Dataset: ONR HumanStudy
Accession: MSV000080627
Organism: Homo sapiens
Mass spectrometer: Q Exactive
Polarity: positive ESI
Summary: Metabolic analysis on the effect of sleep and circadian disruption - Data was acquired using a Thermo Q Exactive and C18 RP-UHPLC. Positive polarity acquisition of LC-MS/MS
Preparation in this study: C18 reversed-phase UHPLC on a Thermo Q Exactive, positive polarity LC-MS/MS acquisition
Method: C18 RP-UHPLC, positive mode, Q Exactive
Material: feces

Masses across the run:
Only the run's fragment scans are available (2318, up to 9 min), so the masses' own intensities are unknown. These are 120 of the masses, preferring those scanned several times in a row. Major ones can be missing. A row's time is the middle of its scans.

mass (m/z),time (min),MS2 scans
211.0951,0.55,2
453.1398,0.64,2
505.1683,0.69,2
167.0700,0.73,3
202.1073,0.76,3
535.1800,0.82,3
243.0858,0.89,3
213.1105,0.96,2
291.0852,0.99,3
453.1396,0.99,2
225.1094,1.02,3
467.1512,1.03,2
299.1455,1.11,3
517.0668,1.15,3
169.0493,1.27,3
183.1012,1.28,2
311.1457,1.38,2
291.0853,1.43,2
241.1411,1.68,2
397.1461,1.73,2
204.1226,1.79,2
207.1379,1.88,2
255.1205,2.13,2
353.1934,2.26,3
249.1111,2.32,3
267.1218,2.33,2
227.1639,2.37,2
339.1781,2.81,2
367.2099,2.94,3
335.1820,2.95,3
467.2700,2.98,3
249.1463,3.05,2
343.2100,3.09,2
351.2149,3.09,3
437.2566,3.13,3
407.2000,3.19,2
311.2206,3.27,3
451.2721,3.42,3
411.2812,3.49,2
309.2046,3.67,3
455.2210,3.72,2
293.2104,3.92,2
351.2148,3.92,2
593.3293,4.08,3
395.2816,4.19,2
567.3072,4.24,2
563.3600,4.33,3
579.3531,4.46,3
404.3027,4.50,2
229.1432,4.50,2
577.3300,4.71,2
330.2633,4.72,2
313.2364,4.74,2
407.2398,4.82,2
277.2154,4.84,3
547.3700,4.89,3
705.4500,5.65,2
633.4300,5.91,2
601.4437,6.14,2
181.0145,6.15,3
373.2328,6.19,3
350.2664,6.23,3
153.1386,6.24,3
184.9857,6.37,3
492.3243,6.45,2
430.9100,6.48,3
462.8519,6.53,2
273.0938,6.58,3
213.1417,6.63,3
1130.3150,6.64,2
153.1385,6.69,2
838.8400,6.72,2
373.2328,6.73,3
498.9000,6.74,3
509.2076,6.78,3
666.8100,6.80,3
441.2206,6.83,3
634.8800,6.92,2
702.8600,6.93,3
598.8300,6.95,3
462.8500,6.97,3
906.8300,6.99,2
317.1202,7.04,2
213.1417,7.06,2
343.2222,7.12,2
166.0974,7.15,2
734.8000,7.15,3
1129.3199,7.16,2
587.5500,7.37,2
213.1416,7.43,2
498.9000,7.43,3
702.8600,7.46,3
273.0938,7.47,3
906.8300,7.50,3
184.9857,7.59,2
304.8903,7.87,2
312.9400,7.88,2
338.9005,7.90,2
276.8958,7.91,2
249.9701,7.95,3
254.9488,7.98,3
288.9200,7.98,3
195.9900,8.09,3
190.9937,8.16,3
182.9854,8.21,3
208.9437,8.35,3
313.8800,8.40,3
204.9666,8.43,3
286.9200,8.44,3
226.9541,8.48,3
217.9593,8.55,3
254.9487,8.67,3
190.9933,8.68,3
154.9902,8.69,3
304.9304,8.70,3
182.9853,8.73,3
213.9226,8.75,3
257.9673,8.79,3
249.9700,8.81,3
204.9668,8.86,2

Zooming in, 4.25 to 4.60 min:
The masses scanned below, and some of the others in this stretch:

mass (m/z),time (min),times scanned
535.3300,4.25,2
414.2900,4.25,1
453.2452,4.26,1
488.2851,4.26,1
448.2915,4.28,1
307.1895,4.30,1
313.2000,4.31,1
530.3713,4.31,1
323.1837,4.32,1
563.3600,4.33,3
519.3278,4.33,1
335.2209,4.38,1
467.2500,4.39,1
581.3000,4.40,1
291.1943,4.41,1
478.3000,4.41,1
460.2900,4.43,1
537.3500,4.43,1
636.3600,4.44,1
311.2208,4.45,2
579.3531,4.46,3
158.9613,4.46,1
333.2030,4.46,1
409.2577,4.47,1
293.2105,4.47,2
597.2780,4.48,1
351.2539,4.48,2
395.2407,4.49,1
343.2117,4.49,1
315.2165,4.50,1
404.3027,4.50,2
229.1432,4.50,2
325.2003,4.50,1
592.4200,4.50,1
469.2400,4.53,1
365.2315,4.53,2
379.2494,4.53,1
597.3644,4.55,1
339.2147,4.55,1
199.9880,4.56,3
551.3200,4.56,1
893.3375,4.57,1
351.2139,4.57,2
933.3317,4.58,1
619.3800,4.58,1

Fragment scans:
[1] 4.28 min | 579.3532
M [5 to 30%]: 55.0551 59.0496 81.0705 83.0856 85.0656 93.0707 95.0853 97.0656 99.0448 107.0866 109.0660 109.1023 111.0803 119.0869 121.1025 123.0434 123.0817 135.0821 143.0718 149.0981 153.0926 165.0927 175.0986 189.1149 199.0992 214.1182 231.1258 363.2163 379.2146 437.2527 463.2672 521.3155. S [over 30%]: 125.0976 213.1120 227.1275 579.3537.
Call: Ion formula probably C32H51O9+. A better scan would help confirm this. Estimated probability 0.69.

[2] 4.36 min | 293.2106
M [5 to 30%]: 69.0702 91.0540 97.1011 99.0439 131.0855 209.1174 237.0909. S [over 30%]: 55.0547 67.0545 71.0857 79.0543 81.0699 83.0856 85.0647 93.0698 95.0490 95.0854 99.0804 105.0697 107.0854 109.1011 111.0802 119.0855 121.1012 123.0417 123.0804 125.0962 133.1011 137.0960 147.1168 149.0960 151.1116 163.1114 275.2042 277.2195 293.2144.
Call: Fragments with one fitting formula: 109.1011 C8H13+, 107.0854 C8H11+, 95.0854 C7H11+, 93.0698 C7H9+, 81.0699 C6H9+. Formula: undetermined. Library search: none.

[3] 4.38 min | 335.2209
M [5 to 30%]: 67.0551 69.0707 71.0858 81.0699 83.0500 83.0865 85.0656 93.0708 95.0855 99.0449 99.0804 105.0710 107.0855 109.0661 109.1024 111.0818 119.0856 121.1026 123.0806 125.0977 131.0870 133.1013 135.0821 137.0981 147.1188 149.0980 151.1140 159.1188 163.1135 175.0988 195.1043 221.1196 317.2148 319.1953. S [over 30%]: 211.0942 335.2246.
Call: Fragments with one fitting formula: 107.0855 C8H11+, 95.0855 C7H11+, 93.0708 C7H9+, 81.0699 C6H9+, 71.0858 C5H11+. Formula: undetermined. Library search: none.

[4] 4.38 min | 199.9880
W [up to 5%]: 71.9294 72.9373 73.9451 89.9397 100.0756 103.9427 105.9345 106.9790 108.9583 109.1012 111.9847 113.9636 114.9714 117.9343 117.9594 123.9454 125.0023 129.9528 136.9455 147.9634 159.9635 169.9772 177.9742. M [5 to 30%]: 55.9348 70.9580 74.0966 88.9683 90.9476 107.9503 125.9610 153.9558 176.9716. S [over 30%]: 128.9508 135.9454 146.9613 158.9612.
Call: Reads as inorganic or metal-containing ion. Estimated probability 0.80.

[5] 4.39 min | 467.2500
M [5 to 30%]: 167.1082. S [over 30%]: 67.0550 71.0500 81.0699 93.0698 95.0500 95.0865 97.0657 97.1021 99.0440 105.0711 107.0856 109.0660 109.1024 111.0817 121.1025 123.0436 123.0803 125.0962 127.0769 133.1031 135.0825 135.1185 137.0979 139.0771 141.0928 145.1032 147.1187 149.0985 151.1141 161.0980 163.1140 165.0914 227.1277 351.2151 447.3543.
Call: Fragments with one fitting formula: 107.0856 C8H11+, 95.0865 C7H11+, 95.0500 C6H7O+, 93.0698 C7H9+, 81.0699 C6H9+. Formula: undetermined. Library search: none.

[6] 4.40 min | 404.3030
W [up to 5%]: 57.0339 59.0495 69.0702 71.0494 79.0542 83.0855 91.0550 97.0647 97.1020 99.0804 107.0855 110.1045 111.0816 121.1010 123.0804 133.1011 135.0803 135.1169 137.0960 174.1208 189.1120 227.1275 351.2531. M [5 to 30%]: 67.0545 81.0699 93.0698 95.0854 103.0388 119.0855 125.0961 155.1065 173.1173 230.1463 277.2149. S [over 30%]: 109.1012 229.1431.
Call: Likely formula C21H38O6 ([M+NH4]+, ion C21H42NO6+). Estimated probability 0.97.

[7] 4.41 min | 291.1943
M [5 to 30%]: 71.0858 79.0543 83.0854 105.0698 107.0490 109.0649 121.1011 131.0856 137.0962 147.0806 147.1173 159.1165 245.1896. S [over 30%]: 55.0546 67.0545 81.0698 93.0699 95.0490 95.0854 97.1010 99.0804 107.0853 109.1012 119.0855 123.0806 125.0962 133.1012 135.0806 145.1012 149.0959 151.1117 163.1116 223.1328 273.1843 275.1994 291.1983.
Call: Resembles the [M+H-H2O]+ spectrum of FA 18:3;O2 (m/z 293.2111); the precursor differs by -H2. 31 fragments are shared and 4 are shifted. Ion formula C18H27O3+. The link is tentative.

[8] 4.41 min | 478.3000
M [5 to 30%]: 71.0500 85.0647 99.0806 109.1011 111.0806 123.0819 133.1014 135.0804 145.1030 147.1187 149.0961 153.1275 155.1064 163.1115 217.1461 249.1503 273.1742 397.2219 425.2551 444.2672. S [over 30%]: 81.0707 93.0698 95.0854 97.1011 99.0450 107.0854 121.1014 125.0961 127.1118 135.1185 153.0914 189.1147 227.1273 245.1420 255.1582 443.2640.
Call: Fragment formulas: 443.2640 C23H39O8+, 227.1273 C12H19O4+. The ion is C23H44NO9+. Estimated probability 1.00. Likely class: Glycerolipids.

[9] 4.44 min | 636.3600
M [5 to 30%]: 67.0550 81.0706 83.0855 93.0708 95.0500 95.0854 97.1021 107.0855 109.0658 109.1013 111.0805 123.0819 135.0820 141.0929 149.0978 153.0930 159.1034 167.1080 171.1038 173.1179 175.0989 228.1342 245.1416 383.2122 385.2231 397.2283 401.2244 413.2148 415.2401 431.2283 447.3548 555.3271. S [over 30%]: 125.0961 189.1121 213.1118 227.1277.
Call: Peaks explained: 227.1277 C12H19O4+, 213.1118 C11H17O4+, 189.1121 C9H17O4+, 97.1021 C7H13+. Likely formula C30H50O13 ([M+NH4]+, ion C30H54NO13+). Estimated probability 0.95.

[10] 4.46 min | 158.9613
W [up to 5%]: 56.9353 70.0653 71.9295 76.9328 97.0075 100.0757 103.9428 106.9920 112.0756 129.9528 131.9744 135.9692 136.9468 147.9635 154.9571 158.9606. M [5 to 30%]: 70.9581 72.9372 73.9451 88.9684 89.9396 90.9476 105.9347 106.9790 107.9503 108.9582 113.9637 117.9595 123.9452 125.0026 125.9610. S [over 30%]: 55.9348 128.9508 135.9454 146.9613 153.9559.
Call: Reads as inorganic or metal-containing ion. Estimated probability 0.80.

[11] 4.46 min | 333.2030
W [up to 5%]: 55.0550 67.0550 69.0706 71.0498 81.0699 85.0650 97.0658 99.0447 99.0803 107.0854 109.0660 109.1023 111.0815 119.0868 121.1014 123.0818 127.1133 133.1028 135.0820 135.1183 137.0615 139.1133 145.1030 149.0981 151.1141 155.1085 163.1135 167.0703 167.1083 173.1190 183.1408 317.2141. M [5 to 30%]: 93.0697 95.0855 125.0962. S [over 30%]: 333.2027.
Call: The ion is C18H30NaO4+. Another ion of the same compound would help confirm this. Estimated probability 0.97.

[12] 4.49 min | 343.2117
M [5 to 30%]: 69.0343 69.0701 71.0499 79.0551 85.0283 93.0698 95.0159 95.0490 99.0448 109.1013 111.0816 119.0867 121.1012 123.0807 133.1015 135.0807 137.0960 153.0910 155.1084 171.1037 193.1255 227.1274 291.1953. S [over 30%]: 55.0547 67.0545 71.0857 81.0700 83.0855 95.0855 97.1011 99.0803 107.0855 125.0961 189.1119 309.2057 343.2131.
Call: Ion formula probably C18H31O6+. A better scan would help confirm this. Estimated probability 0.81.

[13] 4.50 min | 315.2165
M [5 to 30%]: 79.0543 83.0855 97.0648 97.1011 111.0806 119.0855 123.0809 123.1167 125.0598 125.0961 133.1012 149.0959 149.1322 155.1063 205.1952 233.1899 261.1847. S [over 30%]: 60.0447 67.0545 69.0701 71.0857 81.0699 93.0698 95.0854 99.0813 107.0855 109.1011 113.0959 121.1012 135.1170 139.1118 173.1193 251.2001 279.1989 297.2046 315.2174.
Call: Fragment formulas: 113.0959 C7H13O+, 109.1011 C8H13+, 95.0854 C7H11+, 81.0699 C6H9+. The ion is C17H31O5+. Estimated probability 1.00.

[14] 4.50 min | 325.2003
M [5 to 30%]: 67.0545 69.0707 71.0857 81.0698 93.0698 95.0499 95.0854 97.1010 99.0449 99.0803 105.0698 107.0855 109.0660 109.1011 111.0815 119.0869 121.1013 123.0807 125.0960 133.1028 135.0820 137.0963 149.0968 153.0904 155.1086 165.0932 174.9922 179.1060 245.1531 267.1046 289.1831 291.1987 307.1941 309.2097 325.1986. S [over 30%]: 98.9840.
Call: Ion formula probably C18H29O5+. A better scan would help confirm this. Estimated probability 0.88.

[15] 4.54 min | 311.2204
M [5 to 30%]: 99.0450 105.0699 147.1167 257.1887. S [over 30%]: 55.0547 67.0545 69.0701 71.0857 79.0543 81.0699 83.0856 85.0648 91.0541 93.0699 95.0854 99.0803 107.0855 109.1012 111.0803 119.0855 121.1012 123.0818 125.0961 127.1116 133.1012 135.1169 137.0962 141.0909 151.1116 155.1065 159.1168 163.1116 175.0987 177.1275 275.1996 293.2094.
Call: Fragments: 275.1996 C18H27O2+, 71.0857 C5H11+. The ion is C18H31O4+. Estimated probability 1.00.

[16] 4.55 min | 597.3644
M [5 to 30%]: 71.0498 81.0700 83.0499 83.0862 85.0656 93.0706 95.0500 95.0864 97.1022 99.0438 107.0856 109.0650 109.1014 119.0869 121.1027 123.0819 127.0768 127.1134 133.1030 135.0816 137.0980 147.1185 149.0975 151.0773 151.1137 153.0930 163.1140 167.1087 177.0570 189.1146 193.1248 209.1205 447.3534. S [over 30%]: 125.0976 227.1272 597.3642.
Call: Ion formula probably C33H49N4O6+. Estimated probability 0.85. Likely class: Tetrapyrroles and derivatives. A better scan would help confirm this.

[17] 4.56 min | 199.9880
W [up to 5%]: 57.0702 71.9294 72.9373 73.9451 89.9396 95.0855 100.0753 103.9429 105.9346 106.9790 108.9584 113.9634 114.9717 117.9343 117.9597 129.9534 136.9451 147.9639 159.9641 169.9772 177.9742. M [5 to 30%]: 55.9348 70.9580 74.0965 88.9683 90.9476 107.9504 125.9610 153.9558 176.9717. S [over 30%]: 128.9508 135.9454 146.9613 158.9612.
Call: Reads as inorganic or metal-containing ion. Estimated probability 0.80.

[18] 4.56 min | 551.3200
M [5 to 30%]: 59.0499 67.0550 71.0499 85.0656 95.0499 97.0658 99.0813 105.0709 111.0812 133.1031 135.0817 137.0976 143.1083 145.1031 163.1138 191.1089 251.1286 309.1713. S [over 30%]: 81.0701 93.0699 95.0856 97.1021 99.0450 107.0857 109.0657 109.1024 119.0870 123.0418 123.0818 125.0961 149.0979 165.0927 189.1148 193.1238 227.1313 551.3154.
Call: Fragments with one fitting formula: 107.0857 C8H11+, 99.0450 C5H7O2+, 95.0856 C7H11+, 93.0699 C7H9+, 81.0701 C6H9+. Formula: undetermined. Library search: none.

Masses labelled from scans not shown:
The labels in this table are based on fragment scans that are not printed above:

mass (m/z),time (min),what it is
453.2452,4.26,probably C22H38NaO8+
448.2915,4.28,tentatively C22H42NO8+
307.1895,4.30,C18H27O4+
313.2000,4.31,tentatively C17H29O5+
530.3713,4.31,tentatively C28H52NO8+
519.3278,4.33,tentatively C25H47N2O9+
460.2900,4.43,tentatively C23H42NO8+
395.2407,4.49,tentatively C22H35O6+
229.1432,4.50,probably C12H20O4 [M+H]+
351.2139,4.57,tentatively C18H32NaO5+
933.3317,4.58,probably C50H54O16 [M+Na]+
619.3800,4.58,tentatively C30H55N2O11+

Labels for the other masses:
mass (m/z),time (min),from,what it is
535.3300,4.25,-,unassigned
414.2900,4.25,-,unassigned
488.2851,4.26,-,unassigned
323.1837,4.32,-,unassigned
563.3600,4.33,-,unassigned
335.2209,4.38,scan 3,unassigned
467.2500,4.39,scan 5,unassigned
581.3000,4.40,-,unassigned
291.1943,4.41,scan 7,C18H27O3+
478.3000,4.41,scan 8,C23H44NO9+
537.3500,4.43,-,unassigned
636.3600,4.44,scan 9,probably C30H50O13 [M+NH4]+
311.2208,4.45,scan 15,C18H31O4+
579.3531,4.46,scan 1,tentatively C32H51O9+
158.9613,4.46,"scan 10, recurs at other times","probably an inorganic or metal-containing ion (perhaps background, or a peak's tail)"
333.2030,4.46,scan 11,probably C18H30NaO4+
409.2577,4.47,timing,probably [M+Na]+ of the molecule that gives 404.3027 (C21H38O6)
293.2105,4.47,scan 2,unassigned
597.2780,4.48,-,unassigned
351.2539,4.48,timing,probably [M+H-2H2O]+ of the molecule that gives 404.3027 (C21H38O6)
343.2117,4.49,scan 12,tentatively C18H31O6+
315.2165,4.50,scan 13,C17H31O5+
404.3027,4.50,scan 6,probably C21H38O6 [M+NH4]+
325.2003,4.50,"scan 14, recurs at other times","tentatively C18H29O5+ (perhaps background, or a peak's tail)"
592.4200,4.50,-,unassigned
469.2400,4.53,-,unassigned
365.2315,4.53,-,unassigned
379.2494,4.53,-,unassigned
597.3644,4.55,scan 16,tentatively C33H49N4O6+
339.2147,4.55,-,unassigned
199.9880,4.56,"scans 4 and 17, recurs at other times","probably an inorganic or metal-containing ion (perhaps background, or a peak's tail)"
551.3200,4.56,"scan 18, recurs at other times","unassigned (perhaps background, or a peak's tail)"
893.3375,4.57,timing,probably [M+H-H2O]+ of the molecule that gives 933.3317 (C50H54O16)

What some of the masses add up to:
- At 4.50 min, 3 masses probably come from one molecule, C21H38O6: 404.3027 [M+NH4]+, 409.2577 [M+Na]+ and 351.2539 [M+H-2H2O]+.
- At 4.58 min, 2 masses probably come from one molecule, C50H54O16: 933.3317 [M+Na]+ and 893.3375 [M+H-H2O]+.